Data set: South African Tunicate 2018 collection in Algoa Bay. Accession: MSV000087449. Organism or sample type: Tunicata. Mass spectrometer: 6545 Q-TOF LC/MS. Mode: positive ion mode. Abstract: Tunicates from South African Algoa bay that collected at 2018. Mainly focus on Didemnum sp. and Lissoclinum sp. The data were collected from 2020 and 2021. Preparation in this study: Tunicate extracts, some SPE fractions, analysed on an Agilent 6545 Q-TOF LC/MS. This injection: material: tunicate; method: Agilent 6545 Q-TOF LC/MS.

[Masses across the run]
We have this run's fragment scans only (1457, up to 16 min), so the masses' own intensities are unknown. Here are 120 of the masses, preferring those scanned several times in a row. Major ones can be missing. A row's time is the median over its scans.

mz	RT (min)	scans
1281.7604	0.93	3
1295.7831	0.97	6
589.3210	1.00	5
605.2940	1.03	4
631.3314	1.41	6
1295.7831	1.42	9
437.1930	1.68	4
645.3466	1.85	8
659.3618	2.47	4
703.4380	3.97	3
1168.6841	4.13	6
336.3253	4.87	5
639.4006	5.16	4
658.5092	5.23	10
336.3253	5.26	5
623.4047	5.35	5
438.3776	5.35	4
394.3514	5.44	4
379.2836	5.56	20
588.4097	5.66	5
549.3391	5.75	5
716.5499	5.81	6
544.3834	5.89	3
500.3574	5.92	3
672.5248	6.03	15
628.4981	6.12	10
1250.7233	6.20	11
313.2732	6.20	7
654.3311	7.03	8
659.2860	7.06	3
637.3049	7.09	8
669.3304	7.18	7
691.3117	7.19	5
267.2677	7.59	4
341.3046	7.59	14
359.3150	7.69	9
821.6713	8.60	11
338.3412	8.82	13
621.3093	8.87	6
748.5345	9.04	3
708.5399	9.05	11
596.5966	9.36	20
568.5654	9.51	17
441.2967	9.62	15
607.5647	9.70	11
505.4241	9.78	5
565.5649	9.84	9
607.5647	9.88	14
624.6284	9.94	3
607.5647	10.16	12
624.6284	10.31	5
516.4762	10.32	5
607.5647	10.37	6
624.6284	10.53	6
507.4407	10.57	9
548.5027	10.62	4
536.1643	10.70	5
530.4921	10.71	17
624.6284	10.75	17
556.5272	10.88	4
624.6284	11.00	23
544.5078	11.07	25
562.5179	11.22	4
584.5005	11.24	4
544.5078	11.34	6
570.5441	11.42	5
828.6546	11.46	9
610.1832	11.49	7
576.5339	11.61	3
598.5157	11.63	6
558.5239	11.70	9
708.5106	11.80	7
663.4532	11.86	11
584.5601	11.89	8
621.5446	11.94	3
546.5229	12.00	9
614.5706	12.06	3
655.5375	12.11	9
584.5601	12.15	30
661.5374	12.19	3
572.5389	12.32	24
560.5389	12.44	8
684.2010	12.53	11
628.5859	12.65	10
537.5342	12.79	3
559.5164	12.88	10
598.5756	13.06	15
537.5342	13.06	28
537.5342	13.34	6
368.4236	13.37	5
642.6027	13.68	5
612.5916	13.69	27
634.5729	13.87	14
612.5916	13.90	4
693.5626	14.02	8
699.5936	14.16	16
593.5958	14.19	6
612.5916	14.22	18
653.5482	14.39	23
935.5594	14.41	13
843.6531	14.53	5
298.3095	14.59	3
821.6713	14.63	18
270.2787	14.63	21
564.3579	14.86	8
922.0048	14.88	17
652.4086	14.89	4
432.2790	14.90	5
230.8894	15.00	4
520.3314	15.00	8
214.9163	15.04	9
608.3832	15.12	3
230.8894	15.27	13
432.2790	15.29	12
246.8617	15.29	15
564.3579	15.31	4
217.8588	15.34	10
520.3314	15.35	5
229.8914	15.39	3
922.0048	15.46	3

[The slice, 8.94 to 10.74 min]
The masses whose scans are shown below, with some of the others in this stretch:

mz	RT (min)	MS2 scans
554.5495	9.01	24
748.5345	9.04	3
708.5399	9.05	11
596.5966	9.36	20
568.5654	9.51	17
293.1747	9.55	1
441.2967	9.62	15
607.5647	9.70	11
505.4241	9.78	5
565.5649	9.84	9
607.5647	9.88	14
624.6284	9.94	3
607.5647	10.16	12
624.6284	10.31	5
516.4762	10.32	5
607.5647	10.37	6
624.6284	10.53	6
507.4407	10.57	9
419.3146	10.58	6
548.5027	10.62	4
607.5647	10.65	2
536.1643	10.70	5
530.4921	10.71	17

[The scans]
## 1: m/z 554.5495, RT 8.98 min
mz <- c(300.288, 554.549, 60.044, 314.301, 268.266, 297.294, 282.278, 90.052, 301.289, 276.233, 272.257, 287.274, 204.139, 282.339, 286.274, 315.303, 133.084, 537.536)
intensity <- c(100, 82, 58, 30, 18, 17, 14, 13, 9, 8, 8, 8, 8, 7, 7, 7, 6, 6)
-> Tentative composition C35H72NO3+. A better scan would help confirm this.

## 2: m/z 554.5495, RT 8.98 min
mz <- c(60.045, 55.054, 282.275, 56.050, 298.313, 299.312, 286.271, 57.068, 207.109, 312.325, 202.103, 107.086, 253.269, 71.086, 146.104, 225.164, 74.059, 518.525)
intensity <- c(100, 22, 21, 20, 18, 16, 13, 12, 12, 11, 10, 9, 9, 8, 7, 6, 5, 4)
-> Likely the lipid Cer 35:0;O2 (C35H71NO3, [M+H]+).
Peaks:
  55.054 C4H7+
  56.050 C3H6N+
  60.045 C2H6NO+
  71.086 C5H11+
  107.086 C8H11+
  312.325 C20H42NO+

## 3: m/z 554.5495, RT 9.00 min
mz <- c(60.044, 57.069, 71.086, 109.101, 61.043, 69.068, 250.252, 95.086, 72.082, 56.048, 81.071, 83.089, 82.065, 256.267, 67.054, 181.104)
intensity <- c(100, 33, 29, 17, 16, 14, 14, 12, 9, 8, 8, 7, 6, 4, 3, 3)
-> Tentative composition C35H72NO3+.
Peaks:
  57.069 C4H9+
  71.086 C5H11+
  81.071 C6H9+
  95.086 C7H11+
  109.101 C8H13+
  250.252 C17H32N+

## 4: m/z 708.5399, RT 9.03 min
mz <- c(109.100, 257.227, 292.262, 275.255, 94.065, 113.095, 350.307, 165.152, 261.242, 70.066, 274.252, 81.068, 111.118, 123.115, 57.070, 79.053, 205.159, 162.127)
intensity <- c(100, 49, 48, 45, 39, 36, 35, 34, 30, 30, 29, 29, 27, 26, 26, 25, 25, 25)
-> Tentatively the lipid HexCer 35:4;O2 (C41H73NO8, [M+H]+). A better scan would help confirm this.
Peaks:
  57.070 C4H9+
  70.066 C4H8N+
  94.065 C6H8N+
  109.100 C8H13+
  113.095 C7H13O+
  162.127 C11H16N+
  205.159 C14H21O+
  257.227 C19H29+
  261.242 C15H33O3+
  274.252 C19H32N+
  292.262 C19H34NO+

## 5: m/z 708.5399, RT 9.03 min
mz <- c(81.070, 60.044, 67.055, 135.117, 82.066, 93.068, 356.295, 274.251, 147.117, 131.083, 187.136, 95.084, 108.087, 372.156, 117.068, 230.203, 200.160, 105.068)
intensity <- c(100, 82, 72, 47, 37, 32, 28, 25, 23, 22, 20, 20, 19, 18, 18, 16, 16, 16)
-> Tentative composition C41H74NO8+.
Peaks:
  60.044 C2H6NO+
  67.055 C5H7+
  81.070 C6H9+
  82.066 C5H8N+
  135.117 C10H15+
  147.117 C11H15+
  187.136 C13H17N+•
  230.203 C17H26+•
  356.295 C24H38NO+

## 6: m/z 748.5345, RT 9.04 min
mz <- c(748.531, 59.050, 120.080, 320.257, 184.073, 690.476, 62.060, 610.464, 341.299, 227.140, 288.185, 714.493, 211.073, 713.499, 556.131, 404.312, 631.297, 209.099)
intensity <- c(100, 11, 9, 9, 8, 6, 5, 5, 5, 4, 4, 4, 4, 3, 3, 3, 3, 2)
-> Mass differences fit H2O + NH3 to 713.499. Low-mass fragments fit 120.080 C8H10N+, 62.060 C2H8NO+, 59.050 C3H7O+.

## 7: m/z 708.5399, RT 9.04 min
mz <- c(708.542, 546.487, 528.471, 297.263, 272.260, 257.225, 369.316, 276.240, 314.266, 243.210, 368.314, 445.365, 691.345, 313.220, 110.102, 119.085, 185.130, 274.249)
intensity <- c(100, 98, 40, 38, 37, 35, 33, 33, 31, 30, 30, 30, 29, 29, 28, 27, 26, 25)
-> Tentative composition C41H74NO8+. A better scan would help confirm this.

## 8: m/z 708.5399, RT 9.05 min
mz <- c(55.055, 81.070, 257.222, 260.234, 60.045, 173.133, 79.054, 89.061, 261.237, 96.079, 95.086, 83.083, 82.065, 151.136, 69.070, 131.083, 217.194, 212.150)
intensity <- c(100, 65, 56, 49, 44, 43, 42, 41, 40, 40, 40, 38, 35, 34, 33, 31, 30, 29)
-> Tentative composition C41H74NO8+.
Peaks:
  55.055 C4H7+
  69.070 C5H9+
  79.054 C6H7+
  81.070 C6H9+
  95.086 C7H11+
  173.133 C13H17+

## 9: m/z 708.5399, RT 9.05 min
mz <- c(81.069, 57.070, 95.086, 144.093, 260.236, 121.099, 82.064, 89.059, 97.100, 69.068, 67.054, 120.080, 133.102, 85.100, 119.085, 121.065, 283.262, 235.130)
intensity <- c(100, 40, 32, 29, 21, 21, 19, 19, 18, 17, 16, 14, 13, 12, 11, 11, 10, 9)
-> Tentatively the lipid HexCer 35:4;O2 (C41H73NO8, [M+H]+). A better scan would help confirm this.
Peaks:
  57.070 C4H9+
  67.054 C5H7+
  81.069 C6H9+
  82.064 C5H8N+
  95.086 C7H11+
  119.085 C9H11+
  120.080 C8H10N+
  121.065 C8H9O+
  133.102 C10H13+
  144.093 C11H12+•
  260.236 C18H30N+
  283.262 C18H35O2+

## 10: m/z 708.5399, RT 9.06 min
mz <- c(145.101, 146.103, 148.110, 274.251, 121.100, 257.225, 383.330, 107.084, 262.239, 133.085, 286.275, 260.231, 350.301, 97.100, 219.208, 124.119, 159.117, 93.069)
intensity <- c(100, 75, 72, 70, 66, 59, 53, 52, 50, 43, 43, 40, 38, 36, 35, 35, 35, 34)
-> Tentative composition C41H74NO8+.

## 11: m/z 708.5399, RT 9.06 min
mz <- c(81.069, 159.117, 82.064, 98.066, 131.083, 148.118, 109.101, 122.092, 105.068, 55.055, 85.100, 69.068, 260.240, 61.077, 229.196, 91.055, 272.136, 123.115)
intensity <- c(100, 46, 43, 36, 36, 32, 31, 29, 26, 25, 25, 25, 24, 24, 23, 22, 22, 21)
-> Tentative composition C41H74NO8+.

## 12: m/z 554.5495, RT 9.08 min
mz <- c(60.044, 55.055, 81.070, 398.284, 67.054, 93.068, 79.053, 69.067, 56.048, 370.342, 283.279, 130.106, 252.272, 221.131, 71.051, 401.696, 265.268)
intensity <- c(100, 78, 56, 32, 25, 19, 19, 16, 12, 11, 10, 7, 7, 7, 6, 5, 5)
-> Tentative composition C35H72NO3+.
Peaks:
  67.054 C5H7+
  81.070 C6H9+

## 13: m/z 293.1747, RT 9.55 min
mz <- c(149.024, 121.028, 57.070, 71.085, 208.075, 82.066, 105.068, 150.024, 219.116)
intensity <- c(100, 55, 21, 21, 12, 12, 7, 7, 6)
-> C17H25O4+; most likely C17H24O4 as [M+H]+. No structure assigned.
Candidates for C17H24O4 [M+H]+, with the chance of each:
  monoisononyl phthalate, CC(C)CCCCCCOC(=O)c1ccccc1C(=O)O: 15%
  2-nonoxycarbonylbenzoic acid, CCCCCCCCCOC(=O)c1ccccc1C(=O)O: 7%
  something else: 78%
Peaks:
  57.070 C4H9+
  71.085 C5H11+
  121.028 C7H5O2+
  149.024 C8H5O3+

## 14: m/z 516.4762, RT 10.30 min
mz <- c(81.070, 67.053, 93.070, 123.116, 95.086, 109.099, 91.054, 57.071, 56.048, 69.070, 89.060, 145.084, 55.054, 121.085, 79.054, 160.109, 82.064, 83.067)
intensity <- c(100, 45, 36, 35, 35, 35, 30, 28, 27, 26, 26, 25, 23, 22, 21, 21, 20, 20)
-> Tentative composition C34H62NO2+. A better scan would help confirm this.
Peaks:
  55.054 C4H7+
  57.071 C4H9+
  67.053 C5H7+
  69.070 C5H9+
  79.054 C6H7+
  81.070 C6H9+
  91.054 C7H7+
  93.070 C7H9+
  95.086 C7H11+
  123.116 C9H15+

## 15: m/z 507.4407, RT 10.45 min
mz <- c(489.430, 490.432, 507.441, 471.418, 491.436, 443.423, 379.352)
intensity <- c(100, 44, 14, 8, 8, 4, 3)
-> Ion formula C32H59O4+; adduct and structure open.
Peaks:
  471.418 C32H55O2+
  489.430 C32H57O3+
  507.441 precursor

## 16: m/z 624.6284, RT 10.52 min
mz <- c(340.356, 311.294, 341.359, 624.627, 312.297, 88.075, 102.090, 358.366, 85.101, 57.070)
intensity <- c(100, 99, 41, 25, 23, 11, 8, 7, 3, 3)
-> Likely 2-[2-hydroxyethyl(octadecyl)amino]ethyl octadecanoate, CCCCCCCCCCCCCCCCCCN(CCO)CCOC(=O)CCCCCCCCCCCCCCCCC or a close isomer (C40H81NO3, [M+H]+).
Peaks:
  88.075 C4H10NO+
  311.294 C20H39O2+
  340.356 C22H46NO+
  358.366 C22H48NO2+
  624.627 precursor

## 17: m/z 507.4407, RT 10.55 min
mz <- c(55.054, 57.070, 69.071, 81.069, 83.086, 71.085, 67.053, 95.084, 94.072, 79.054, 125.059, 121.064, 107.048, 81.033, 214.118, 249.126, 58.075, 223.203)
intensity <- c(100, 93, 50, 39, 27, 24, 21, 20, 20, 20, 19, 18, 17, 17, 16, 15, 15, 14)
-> Tentative composition C32H59O4+. A better scan would help confirm this.
Peaks:
  55.054 C4H7+
  57.070 C4H9+
  69.071 C5H9+
  71.085 C5H11+
  79.054 C6H7+
  81.033 C5H5O+
  81.069 C6H9+
  83.086 C6H11+

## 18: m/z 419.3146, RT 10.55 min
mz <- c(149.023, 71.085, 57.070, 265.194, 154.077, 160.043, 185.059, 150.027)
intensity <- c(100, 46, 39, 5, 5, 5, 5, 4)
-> Low-mass fragments fit 71.085 C5H11+, 57.070 C4H9+. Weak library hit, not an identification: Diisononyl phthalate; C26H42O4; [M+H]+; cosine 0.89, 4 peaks.

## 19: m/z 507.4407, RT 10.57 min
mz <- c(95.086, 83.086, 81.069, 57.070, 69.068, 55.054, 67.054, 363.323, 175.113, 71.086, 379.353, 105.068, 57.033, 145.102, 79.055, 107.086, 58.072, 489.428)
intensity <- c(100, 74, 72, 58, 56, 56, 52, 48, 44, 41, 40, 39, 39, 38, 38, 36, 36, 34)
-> Tentative composition C32H59O4+.
Peaks:
  55.054 C4H7+
  57.033 C3H5O+
  57.070 C4H9+
  67.054 C5H7+
  71.086 C5H11+
  79.055 C6H7+
  81.069 C6H9+
  83.086 C6H11+
  95.086 C7H11+
  107.086 C8H11+
  145.102 C11H13+
  489.428 C32H57O3+

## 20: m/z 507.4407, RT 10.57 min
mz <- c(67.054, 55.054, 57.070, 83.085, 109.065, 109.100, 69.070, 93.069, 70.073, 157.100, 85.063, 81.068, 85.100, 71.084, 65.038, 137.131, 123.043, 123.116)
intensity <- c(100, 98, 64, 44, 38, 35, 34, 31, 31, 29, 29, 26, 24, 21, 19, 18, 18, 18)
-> Tentative composition C32H59O4+.
Peaks:
  55.054 C4H7+
  57.070 C4H9+
  65.038 C5H5+
  67.054 C5H7+
  69.070 C5H9+
  83.085 C6H11+
  93.069 C7H9+
  109.065 C7H9O+
  109.100 C8H13+

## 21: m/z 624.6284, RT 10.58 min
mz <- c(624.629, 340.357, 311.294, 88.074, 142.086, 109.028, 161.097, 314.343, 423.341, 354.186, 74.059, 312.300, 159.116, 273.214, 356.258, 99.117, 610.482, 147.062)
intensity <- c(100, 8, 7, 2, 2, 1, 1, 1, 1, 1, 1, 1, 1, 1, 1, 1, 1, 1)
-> Tentative composition C40H82NO3+.
Candidates for C40H81NO3 [M+H]+, with the chance of each:
  2-[2-hydroxyethyl(octadecyl)amino]ethyl octadecanoate, CCCCCCCCCCCCCCCCCCN(CCO)CCOC(=O)CCCCCCCCCCCCCCCCC: 17%
  something else: 83%
Peaks:
  74.059 C3H8NO+
  99.117 C7H15+
  142.086 C7H12NO2+
  159.116 C12H15+
  311.294 C20H39O2+
  340.357 C22H46NO+
  624.629 precursor

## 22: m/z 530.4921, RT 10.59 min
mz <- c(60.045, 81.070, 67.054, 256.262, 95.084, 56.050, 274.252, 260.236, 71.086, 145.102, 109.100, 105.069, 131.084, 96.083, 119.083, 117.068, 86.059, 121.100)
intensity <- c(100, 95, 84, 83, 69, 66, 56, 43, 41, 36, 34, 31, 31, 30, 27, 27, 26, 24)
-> Tentative composition C35H64NO2+. A better scan would help confirm this.
Peaks:
  56.050 C3H6N+
  60.045 C2H6NO+
  67.054 C5H7+
  71.086 C5H11+
  81.070 C6H9+
  86.059 C4H8NO+
  105.069 C8H9+
  145.102 C11H13+
  256.262 C16H34NO+
  260.236 C18H30N+
  274.252 C19H32N+

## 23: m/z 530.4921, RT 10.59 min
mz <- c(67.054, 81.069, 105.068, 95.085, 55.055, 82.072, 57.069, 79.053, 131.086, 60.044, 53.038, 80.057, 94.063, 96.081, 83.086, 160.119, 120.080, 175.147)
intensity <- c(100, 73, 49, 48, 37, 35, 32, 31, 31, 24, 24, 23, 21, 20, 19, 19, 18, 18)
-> Tentative composition C35H64NO2+. A better scan would help confirm this.
Peaks:
  53.038 C4H5+
  55.055 C4H7+
  57.069 C4H9+
  60.044 C2H6NO+
  67.054 C5H7+
  81.069 C6H9+
  83.086 C6H11+
  95.085 C7H11+
  96.081 C6H10N+
  120.080 C8H10N+
  131.086 C10H11+

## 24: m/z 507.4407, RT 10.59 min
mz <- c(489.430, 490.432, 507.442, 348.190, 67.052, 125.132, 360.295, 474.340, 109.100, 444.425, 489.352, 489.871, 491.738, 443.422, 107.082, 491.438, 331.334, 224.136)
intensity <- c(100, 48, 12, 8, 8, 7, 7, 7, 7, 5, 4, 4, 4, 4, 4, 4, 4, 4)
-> Tentative composition C32H59O4+. A better scan would help confirm this.
Peaks:
  125.132 C9H17+
  489.430 C32H57O3+
  507.442 precursor

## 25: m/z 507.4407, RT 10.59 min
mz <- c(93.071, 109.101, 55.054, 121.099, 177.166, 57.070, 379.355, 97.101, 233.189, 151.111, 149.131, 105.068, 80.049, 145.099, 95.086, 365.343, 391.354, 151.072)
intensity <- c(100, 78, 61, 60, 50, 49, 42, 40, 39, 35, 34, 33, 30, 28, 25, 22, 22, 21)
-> Tentative composition C32H59O4+.
Peaks:
  55.054 C4H7+
  57.070 C4H9+
  93.071 C7H9+
  95.086 C7H11+
  97.101 C7H13+
  109.101 C8H13+
  151.111 C10H15O+
  233.189 C16H25O+
  379.355 C25H47O2+

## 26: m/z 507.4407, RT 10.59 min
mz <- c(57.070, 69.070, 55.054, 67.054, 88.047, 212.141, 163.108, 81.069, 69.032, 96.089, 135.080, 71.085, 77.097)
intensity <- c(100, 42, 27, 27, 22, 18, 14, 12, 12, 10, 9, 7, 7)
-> Tentative composition C32H59O4+. A better scan would help confirm this.
Peaks:
  55.054 C4H7+
  57.070 C4H9+
  67.054 C5H7+
  69.032 C4H5O+
  69.070 C5H9+
  71.085 C5H11+
  81.069 C6H9+
  135.080 C9H11O+

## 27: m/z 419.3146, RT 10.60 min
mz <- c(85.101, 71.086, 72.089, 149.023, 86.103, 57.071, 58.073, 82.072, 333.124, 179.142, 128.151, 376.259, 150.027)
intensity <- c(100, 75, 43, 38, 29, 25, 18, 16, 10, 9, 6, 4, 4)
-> C26H43O4+; most likely C26H42O4 as [M+H]+. No structure assigned. A better scan would help confirm this.
Candidates for C26H42O4 [M+H]+, with the chance of each:
  Bis(3,5,5-trimethylhexyl) phthalate, CC(CCOC(=O)c1ccccc1C(=O)OCCC(C)CC(C)(C)C)CC(C)(C)C: 12%
  Diisononyl phthalate, CC(C)CCCCCCOC(=O)c1ccccc1C(=O)OCCCCCCC(C)C: 11%
  CC(C)CCCCCCCOC(=O)c1ccccc1C(=O)OCCCCCC(C)C: 3%
  something else: 74%
Peaks:
  71.086 C5H11+
  85.101 C6H13+
  149.023 C8H5O3+
  179.142 C12H19O+

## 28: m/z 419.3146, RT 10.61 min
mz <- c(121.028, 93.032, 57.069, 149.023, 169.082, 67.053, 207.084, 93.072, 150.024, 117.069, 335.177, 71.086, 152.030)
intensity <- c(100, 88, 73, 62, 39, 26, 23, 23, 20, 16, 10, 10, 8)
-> C26H43O4+; most likely C26H42O4 as [M+H]+. No structure assigned. A better scan would help confirm this.
Candidates for C26H42O4 [M+H]+, with the chance of each:
  Diisononyl phthalate, CC(C)CCCCCCOC(=O)c1ccccc1C(=O)OCCCCCCC(C)C: 16%
  CC(C)CCCCCCCCOC(=O)c1ccccc1C(=O)OCCCCC(C)C: 6%
  Octyl decyl phthalate, CCCCCCCCCCOC(=O)c1ccccc1C(=O)OCCCCCCCC: 4%
  Dinonyl phthalate, CCCCCCCCCOC(=O)c1ccccc1C(=O)OCCCCCCCCC: 4%
  bis(4,5-dimethylheptyl) benzene-1,2-dicarboxylate, CCC(C)C(C)CCCOC(=O)c1ccccc1C(=O)OCCCC(C)C(C)CC: 3%
  something else: 67%
Peaks:
  57.069 C4H9+
  71.086 C5H11+
  93.032 C6H5O+
  117.069 C9H9+
  121.028 C7H5O2+
  149.023 C8H5O3+

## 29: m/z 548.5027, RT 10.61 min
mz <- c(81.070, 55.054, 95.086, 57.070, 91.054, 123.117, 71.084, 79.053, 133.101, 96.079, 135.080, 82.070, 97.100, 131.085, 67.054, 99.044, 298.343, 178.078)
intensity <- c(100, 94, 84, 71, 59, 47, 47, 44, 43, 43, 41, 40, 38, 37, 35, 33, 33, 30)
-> Tentatively the lipid Cer 35:3;O2 (C35H65NO3, [M+H]+). A better scan would help confirm this.
Peaks:
  55.054 C4H7+
  57.070 C4H9+
  67.054 C5H7+
  81.070 C6H9+
  91.054 C7H7+
  95.086 C7H11+
  97.100 C7H13+
  99.044 C5H7O2+
  123.117 C9H15+
  131.085 C10H11+
  133.101 C10H13+
  135.080 C9H11O+

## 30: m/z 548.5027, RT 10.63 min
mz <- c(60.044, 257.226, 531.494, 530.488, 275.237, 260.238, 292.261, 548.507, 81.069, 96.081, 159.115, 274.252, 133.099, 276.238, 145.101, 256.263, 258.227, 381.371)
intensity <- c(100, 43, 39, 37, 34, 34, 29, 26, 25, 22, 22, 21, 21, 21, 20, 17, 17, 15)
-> Tentative composition C35H66NO3+. A better scan would help confirm this.
Peaks:
  60.044 C2H6NO+
  81.069 C6H9+
  96.081 C6H10N+
  145.101 C11H13+
  256.263 C16H34NO+
  257.226 C19H29+
  260.238 C18H30N+
  274.252 C19H32N+
  275.237 C19H31O+
  381.371 C25H49O2+
  548.507 precursor

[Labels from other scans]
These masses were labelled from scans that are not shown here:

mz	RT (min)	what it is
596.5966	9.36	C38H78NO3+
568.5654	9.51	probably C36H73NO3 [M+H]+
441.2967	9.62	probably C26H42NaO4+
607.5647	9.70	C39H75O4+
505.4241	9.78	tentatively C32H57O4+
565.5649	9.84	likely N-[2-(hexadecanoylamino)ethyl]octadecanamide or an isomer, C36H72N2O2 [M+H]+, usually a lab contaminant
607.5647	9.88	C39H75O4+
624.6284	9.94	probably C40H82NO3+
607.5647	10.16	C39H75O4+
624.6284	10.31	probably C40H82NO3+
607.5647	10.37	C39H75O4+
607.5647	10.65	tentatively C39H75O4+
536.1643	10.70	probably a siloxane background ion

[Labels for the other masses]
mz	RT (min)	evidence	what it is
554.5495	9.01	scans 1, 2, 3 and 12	likely Cer 35:0;O2, C35H71NO3 [M+H]+
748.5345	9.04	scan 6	no label
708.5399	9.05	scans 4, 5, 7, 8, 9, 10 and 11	tentatively HexCer 35:4;O2, C41H73NO8 [M+H]+
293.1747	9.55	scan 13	probably C17H24O4 [M+H]+
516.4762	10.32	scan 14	tentatively C34H62NO2+
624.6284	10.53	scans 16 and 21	likely 2-[2-hydroxyethyl(octadecyl)amino]ethyl octadecanoate or an isomer, C40H81NO3 [M+H]+, usually a lab contaminant
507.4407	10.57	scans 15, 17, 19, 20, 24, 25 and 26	C32H59O4+
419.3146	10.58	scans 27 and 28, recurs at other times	probably C26H42O4 [M+H]+ (perhaps background, or a peak's tail)
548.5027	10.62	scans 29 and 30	tentatively Cer 35:3;O2, C35H65NO3 [M+H]+
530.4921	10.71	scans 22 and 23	tentatively C35H64NO2+